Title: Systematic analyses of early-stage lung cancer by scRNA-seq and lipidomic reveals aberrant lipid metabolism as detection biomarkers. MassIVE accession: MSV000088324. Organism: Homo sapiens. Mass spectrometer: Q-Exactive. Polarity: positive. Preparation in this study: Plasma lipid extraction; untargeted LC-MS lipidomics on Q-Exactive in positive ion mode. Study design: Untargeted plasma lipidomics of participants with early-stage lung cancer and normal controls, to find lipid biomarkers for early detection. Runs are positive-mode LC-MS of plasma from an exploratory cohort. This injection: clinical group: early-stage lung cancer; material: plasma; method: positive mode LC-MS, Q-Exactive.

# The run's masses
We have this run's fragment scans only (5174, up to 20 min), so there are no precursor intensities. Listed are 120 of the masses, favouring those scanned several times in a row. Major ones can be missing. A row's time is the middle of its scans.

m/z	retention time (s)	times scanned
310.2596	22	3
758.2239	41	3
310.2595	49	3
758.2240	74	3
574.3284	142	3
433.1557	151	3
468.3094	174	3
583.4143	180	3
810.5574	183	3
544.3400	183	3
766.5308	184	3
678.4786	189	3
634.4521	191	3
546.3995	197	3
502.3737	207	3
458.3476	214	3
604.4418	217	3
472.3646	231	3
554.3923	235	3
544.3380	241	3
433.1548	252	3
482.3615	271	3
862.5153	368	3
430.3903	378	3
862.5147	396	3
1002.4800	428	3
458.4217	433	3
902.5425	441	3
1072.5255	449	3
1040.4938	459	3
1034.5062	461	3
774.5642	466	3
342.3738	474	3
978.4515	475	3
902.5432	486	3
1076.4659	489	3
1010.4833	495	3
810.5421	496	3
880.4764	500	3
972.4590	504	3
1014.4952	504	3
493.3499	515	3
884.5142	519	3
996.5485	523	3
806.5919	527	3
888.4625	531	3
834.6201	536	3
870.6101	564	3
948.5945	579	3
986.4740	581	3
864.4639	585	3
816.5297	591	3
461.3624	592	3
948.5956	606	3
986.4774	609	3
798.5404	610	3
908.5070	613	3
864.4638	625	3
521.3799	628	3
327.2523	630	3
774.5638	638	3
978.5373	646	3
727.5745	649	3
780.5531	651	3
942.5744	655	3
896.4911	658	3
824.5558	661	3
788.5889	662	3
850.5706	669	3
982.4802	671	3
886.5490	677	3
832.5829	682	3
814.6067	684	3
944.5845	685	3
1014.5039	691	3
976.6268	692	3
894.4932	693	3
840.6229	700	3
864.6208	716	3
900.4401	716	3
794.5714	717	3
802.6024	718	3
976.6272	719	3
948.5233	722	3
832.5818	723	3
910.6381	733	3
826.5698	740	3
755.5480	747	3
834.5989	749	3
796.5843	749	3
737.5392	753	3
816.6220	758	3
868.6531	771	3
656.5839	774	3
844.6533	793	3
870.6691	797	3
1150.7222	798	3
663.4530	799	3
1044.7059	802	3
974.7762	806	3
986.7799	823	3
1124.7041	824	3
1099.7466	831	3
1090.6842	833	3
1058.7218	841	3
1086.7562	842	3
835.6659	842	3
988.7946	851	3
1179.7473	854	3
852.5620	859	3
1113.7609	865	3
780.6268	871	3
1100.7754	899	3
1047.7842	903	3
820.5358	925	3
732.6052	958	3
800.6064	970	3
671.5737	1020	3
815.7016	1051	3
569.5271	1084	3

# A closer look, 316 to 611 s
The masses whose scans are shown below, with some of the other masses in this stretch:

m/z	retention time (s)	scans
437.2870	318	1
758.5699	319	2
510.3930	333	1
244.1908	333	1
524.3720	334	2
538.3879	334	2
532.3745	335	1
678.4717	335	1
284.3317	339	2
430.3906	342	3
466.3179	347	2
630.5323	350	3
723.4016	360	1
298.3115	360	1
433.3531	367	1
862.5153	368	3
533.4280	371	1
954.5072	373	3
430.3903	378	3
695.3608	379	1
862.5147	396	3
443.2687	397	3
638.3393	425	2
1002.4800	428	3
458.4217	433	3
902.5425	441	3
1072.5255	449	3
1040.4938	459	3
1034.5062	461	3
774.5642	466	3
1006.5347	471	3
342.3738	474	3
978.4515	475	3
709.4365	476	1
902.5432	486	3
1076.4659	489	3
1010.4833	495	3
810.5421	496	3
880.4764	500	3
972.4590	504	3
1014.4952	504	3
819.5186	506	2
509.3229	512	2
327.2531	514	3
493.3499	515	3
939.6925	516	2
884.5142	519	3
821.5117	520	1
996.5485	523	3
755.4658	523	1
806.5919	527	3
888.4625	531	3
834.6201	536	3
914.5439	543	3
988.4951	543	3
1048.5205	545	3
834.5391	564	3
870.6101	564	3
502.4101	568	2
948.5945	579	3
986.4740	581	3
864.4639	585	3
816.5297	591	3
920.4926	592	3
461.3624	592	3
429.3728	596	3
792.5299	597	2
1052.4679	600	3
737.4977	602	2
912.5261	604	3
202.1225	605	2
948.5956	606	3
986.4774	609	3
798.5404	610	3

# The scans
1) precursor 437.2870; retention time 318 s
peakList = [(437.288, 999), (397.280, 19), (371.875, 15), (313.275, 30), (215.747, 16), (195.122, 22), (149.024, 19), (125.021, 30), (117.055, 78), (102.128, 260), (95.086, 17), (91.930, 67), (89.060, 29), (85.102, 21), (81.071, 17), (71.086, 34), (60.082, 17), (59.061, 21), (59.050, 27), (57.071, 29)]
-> Fragments with one fitting formula: 117.055 C5H9O3+, 102.128 C6H16N+, 95.086 C7H11+, 89.060 C4H9O2+, 85.102 C6H13+, 81.071 C6H9+, 71.086 C5H11+, 60.082 C3H10N+, 59.061 C2H7N2+, 59.050 C3H7O+, 57.071 C4H9+. Candidate ion formulas, none certain: C20H41N2O8+ 0.13. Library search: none.

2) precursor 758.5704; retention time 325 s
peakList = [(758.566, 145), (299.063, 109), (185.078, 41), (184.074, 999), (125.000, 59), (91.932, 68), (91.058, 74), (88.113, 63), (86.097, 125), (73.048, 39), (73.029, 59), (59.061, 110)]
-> Fragments are those of a phosphatidylcholine. Mass fits PC 34:2, C42H80NO8P, as [M+H]+. Sum composition; the individual chains are not resolved.
Peak formulas, by exact mass:
- 73.029 C3H5O2+
- 86.097 C5H12N+
- 88.113 C5H14N+
- 125.000 C2H6O4P+
- 758.566 precursor

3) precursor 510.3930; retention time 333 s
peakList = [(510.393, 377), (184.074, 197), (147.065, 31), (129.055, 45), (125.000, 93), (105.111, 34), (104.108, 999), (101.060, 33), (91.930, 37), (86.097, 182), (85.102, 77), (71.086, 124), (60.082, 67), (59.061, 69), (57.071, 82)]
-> Lipid LPC O-18:0 (C26H56NO6P, [M+H]+), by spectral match. Belongs to ether lysophosphatidylcholine.
Peak formulas, by exact mass:
- 57.071 C4H9+
- 60.082 C3H10N+
- 71.086 C5H11+
- 85.102 C6H13+
- 86.097 C5H12N+
- 104.108 C5H14NO+
- 125.000 C2H6O4P+
- 510.393 precursor

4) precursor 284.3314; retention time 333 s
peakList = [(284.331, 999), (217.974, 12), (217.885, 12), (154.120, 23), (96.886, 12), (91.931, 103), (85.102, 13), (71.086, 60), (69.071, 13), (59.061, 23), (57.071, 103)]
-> The ion is C19H42N+. Class: Organonitrogen compounds.
Peak formulas, by exact mass:
- 57.071 C4H9+
- 69.071 C5H9+
- 71.086 C5H11+
- 85.102 C6H13+ (C13H29N lost)
- 284.331 precursor

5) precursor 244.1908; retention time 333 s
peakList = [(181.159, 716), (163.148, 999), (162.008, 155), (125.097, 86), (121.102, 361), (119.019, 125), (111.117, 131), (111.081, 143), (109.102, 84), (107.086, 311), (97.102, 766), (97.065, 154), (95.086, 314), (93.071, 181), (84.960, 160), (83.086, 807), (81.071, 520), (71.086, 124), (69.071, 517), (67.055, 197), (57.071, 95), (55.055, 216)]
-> The ion is C13H26NO3+. Class: Fatty Acyls.
Peak formulas, by exact mass:
- 55.055 C4H7+ (C9H19NO3 lost)
- 57.071 C4H9+ (C9H17NO3 lost)
- 67.055 C5H7+ (C8H19NO3 lost)
- 69.071 C5H9+ (C8H17NO3 lost)
- 71.086 C5H11+ (C8H15NO3 lost)
- 81.071 C6H9+ (C7H17NO3 lost)
- 83.086 C6H11+ (C7H15NO3 lost)
- 93.071 C7H9+
- 95.086 C7H11+ (C6H15NO3 lost)
- 97.065 C6H9O+ (C7H17NO2 lost)
- 97.102 C7H13+ (C6H13NO3 lost)
- 107.086 C8H11+
- 109.102 C8H13+ (C5H13NO3 lost)
- 111.081 C7H11O+ (C6H15NO2 lost)
- 111.117 C8H15+ (C5H11NO3 lost)
- 121.102 C9H13+
- 125.097 C8H13O+ (C5H13NO2 lost)
- 163.148 C12H19+
- 181.159 C12H21O+ (CH5NO2 lost)

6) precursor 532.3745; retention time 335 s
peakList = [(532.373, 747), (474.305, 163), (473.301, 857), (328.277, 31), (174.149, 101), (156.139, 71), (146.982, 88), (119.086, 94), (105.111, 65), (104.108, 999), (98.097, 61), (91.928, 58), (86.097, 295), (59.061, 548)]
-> Elutes with scan 3, and the two masses fit one molecule, C26H56NO6P, as [M+H]+ there and [M+Na]+ here. That would make the ion C26H56NNaO6P+.
Peak formulas, by exact mass:
- 86.097 C5H12N+
- 98.097 C6H12N+
- 104.108 C5H14NO+
- 119.086 C9H11+
- 146.982 C2H5NaO4P+
- 156.139 C9H18NO+
- 174.149 C9H20NO2+
- 473.301 C23H47NaO6P+ (C3H9N lost)
- 532.373 precursor

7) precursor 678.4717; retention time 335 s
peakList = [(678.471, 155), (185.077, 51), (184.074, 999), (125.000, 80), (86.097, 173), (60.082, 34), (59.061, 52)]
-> The ion is C35H69NO9P+. Class: Glycerophospholipids.
Peak formulas, by exact mass:
- 86.097 C5H12N+
- 125.000 C2H6O4P+
- 678.471 precursor

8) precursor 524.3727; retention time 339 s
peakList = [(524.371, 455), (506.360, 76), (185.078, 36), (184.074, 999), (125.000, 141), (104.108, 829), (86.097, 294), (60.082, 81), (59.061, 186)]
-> [M+H]+ of LPC 18:0, C26H54NO7P (rule-based lipid annotation).
Peak formulas, by exact mass:
- 60.082 C3H10N+
- 86.097 C5H12N+
- 104.108 C5H14NO+
- 125.000 C2H6O4P+
- 506.360 C26H53NO6P+ (H2O lost)
- 524.371 precursor

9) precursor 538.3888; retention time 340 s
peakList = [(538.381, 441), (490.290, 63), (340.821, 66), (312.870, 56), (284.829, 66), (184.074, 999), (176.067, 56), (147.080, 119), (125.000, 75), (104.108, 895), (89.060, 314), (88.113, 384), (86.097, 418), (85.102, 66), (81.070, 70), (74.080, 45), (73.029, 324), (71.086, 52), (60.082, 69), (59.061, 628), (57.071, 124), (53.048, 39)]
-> lysophosphatidylcholine; LPC 19:0; C27H56NO7P; [M+H]+. The spectrum gives chain length, not branching or attachment site.
Peak formulas, by exact mass:
- 57.071 C4H9+
- 60.082 C3H10N+
- 71.086 C5H11+
- 73.029 C3H5O2+
- 81.070 C6H9+
- 85.102 C6H13+
- 86.097 C5H12N+
- 88.113 C5H14N+
- 104.108 C5H14NO+
- 125.000 C2H6O4P+
- 147.080 C10H11O+

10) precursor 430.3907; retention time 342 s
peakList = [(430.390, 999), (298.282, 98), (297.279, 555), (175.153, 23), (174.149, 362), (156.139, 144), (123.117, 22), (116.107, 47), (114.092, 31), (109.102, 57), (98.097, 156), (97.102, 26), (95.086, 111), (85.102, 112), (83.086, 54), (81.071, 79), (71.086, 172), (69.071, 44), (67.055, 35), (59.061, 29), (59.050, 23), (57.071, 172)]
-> C25H52NO4+; most likely C25H51NO4 as [M+H]+. No structure assigned. Class: Fatty Acyls.
Peak formulas, by exact mass:
- 57.071 C4H9+
- 59.050 C3H7O+
- 67.055 C5H7+
- 69.071 C5H9+
- 71.086 C5H11+
- 81.071 C6H9+
- 83.086 C6H11+
- 85.102 C6H13+
- 95.086 C7H11+
- 97.102 C7H13+
- 98.097 C6H12N+
- 109.102 C8H13+
- 114.092 C6H12NO+
- 116.107 C6H14NO+
- 123.117 C9H15+
- 156.139 C9H18NO+
- 174.149 C9H20NO2+
- 297.279 C19H37O2+ (C6H15NO2 lost)
- 430.390 precursor
Ranked candidates for C25H51NO4 [M+H]+:
- CCCCCCCCCCCCCCCC(=O)OC(C)CN(CC(C)O)CC(C)O (in silico): 0.19
- other: 0.81

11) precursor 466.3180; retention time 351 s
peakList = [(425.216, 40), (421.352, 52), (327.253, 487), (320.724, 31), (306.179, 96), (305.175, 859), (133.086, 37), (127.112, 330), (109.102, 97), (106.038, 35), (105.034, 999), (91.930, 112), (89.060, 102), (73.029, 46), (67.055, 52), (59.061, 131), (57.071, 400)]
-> C26H44NO6+; most likely C26H40O6 as [M+NH4]+. No structure assigned. Class: Benzene and substituted derivatives.
Peak formulas, by exact mass:
- 57.071 C4H9+
- 67.055 C5H7+
- 73.029 C3H5O2+
- 105.034 C7H5O+
- 109.102 C8H13+
- 127.112 C8H15O+
- 305.175 C18H25O4+ (C8H19NO2 lost)
- 327.253 C19H35O4+ (C7H9NO2 lost)
Ranked candidates for C26H40O6 [M+NH4]+:
- 2,3-di(octanoyloxy)propyl benzoate, CCCCCCCC(=O)OCC(COC(=O)c1ccccc1)OC(=O)CCCCCCC: 0.49
- CCCCCCCC(=O)OCC(COC(=O)CCCCCCC)OC(=O)c1ccccc1 (in silico): 0.04
- other: 0.47

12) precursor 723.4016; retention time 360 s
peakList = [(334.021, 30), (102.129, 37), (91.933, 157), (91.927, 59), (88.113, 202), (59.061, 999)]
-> Fragments with one fitting formula: 88.113 C5H14N+, 59.061 C2H7N2+. No formula scored well. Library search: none.

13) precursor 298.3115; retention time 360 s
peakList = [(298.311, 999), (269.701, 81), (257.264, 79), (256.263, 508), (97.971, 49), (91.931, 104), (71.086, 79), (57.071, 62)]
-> C19H40NO+; most likely C19H39NO as [M+H]+. No structure assigned. Class: Fatty Acyls.
Peak formulas, by exact mass:
- 57.071 C4H9+
- 71.086 C5H11+
- 256.263 C16H34NO+ (C3H6 lost)
- 298.311 precursor

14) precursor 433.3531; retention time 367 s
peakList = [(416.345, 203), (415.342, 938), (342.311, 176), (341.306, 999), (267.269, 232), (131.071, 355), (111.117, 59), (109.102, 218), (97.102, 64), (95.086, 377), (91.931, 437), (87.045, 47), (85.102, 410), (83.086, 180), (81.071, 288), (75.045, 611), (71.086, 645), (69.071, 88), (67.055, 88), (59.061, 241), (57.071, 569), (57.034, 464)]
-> C24H49O6+; most likely C24H48O6 as [M+H]+. No structure assigned. Class: Glycerolipids.
Peak formulas, by exact mass:
- 57.034 C3H5O+
- 57.071 C4H9+
- 67.055 C5H7+
- 69.071 C5H9+
- 71.086 C5H11+
- 75.045 C3H7O2+
- 81.071 C6H9+
- 83.086 C6H11+
- 85.102 C6H13+
- 87.045 C4H7O2+
- 95.086 C7H11+
- 97.102 C7H13+
- 109.102 C8H13+
- 111.117 C8H15+
- 131.071 C6H11O3+
- 267.269 C18H35O+ (C6H14O5 lost)
- 341.306 C21H41O3+ (C3H8O3 lost)
- 415.342 C24H47O5+ (H2O lost)
Ranked candidates for C24H48O6 [M+H]+:
- 3-(2,3-Dihydroxypropoxy)-2-hydroxypropyl stearate, CCCCCCCCCCCCCCCCCC(=O)OCC(O)COCC(O)CO: 0.44
- CCCCCCCCCCCCCCCCCC(=O)OC(CO)COCC(O)CO: 0.05
- [2-(2,3-dihydroxypropoxy)-3-hydroxypropyl] octadecanoate, CCCCCCCCCCCCCCCCCC(=O)OCC(CO)OCC(O)CO: 0.04
- other: 0.47

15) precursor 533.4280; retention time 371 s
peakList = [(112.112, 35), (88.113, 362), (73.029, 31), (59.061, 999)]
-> Fragments with one fitting formula: 88.113 C5H14N+, 59.061 C2H7N2+. Candidate ion formulas, none certain: C32H57N2O4+ 0.11. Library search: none.

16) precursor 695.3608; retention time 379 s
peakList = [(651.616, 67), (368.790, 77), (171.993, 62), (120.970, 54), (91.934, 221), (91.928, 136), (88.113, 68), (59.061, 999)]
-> Fragments with one fitting formula: 88.113 C5H14N+, 59.061 C2H7N2+. No formula scored well. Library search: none.

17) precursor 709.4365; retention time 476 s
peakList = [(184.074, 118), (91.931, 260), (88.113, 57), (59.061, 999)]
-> Fragments with one fitting formula: 88.113 C5H14N+, 59.061 C2H7N2+. No formula scored well. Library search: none.

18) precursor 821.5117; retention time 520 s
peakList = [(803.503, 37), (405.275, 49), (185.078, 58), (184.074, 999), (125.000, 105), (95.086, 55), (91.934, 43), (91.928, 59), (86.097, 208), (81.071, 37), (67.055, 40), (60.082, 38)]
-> Fragments with one fitting formula: 95.086 C7H11+, 86.097 C5H12N+. No formula scored well. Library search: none.

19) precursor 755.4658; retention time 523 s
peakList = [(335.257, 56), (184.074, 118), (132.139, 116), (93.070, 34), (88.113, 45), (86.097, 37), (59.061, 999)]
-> Fragments with one fitting formula: 132.139 C7H18NO+, 59.061 C2H7N2+. No formula scored well. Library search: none.

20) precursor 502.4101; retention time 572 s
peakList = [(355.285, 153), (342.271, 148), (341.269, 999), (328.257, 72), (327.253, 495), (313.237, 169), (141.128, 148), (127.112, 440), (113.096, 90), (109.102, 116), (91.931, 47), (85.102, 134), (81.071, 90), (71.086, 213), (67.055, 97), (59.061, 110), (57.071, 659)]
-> C28H56NO6+; most likely C28H52O6 as [M+NH4]+. No structure assigned. Class: Glycerolipids.
Peak formulas, by exact mass:
- 57.071 C4H9+
- 67.055 C5H7+
- 71.086 C5H11+
- 81.071 C6H9+
- 85.102 C6H13+
- 109.102 C8H13+
- 113.096 C7H13O+
- 127.112 C8H15O+
- 141.128 C9H17O+
- 313.237 C18H33O4+ (C10H23NO2 lost)
- 327.253 C19H35O4+ (C9H21NO2 lost)
- 341.269 C20H37O4+ (C8H19NO2 lost)
- 355.285 C21H39O4+ (C7H17NO2 lost)

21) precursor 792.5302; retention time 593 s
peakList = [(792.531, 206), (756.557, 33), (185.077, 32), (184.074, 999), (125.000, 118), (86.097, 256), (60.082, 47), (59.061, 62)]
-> Fragments with one fitting formula: 86.097 C5H12N+, 59.061 C2H7N2+. No formula scored well. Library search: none.

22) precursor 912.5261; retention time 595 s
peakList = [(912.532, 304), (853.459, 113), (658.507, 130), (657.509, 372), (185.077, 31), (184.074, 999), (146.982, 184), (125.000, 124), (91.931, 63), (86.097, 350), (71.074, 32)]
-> Neutral losses: C3H9N to 853.459. Fragments with one fitting formula: 86.097 C5H12N+. No formula scored well. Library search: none.

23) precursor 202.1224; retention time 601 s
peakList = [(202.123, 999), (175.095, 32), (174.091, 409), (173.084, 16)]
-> Tentatively 6-ethoxy-2,4-dimethylquinoline, CCOc1ccc2nc(C)cc(C)c2c1 (C13H15NO, [M+H]+).
Peak formulas, by exact mass:
- 174.091 C11H12NO+ (C2H4 lost)
- 202.123 precursor
Ranked candidates for C13H15NO [M+H]+:
- 6-ethoxy-2,4-dimethylquinoline, CCOc1ccc2nc(C)cc(C)c2c1: 0.66
- other: 0.34

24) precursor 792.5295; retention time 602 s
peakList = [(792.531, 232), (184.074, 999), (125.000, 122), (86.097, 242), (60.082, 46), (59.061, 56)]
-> Fragments with one fitting formula: 86.097 C5H12N+, 59.061 C2H7N2+. No formula scored well. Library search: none.

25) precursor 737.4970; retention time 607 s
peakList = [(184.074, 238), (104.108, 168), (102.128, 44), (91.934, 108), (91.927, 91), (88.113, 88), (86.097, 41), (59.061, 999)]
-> Fragments with one fitting formula: 104.108 C5H14NO+, 88.113 C5H14N+, 59.061 C2H7N2+. Often a marker: 104.108 (choline); isomers are possible. No formula scored well. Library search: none.

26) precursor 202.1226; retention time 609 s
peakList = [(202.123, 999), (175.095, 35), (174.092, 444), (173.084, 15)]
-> Tentatively 6-ethoxy-2,4-dimethylquinoline, CCOc1ccc2nc(C)cc(C)c2c1 (C13H15NO, [M+H]+).
Peak formulas, by exact mass:
- 174.092 C11H12NO+ (C2H4 lost)
- 202.123 precursor
Ranked candidates for C13H15NO [M+H]+:
- 6-ethoxy-2,4-dimethylquinoline, CCOc1ccc2nc(C)cc(C)c2c1: 0.66
- other: 0.34

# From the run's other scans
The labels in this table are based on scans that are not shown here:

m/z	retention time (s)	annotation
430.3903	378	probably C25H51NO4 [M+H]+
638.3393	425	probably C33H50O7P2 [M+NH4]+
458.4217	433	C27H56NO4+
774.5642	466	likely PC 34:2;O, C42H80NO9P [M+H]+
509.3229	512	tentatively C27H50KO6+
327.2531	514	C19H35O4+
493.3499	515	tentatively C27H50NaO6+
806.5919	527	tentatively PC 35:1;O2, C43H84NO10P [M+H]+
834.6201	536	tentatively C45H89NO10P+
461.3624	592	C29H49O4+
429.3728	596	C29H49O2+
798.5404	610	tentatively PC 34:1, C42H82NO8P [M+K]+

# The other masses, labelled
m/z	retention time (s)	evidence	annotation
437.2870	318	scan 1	unknown
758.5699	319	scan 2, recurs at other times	PC 34:2, C42H80NO8P [M+H]+ (perhaps background, or a peak's tail)
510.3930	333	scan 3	putatively LPC O-18:0, C26H56NO6P [M+H]+
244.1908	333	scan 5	C13H26NO3+
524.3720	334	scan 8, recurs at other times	LPC 18:0, C26H54NO7P [M+H]+ (perhaps background, or a peak's tail)
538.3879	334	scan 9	LPC 19:0, C27H56NO7P [M+H]+
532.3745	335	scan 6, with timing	probably [M+Na]+ of the molecule that gives 510.3930 (putatively LPC O-18:0)
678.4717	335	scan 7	C35H69NO9P+
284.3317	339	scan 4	C19H42N+
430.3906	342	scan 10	probably C25H51NO4 [M+H]+
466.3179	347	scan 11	probably C26H40O6 [M+NH4]+
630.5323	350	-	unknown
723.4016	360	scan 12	unknown
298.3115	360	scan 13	probably C19H39NO [M+H]+
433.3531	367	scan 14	probably C24H48O6 [M+H]+
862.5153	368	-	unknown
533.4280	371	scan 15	unknown
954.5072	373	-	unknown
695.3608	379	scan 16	unknown
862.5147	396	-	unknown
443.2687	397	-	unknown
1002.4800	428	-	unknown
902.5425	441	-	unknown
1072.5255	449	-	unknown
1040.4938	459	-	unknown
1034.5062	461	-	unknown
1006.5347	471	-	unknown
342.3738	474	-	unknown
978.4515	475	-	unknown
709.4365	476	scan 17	unknown
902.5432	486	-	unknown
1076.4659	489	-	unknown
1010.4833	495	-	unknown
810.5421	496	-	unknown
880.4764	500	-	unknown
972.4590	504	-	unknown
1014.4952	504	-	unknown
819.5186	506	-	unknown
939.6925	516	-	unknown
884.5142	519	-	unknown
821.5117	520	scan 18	unknown
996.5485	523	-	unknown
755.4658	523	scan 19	unknown
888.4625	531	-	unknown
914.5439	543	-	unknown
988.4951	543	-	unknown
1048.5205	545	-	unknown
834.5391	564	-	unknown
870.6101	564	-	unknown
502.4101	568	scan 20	probably C28H52O6 [M+NH4]+
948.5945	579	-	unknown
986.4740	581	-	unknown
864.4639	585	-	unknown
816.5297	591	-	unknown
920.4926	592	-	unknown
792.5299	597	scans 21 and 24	unknown
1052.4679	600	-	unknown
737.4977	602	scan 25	unknown
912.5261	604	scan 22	unknown
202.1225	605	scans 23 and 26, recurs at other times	tentatively 6-ethoxy-2,4-dimethylquinoline, C13H15NO [M+H]+ (perhaps background, or a peak's tail)
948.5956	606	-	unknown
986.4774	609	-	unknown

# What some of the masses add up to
- At 333 s, 2 masses probably come from one molecule, putatively LPC O-18:0 (C26H56NO6P): 510.3930 [M+H]+ and 532.3745 [M+Na]+.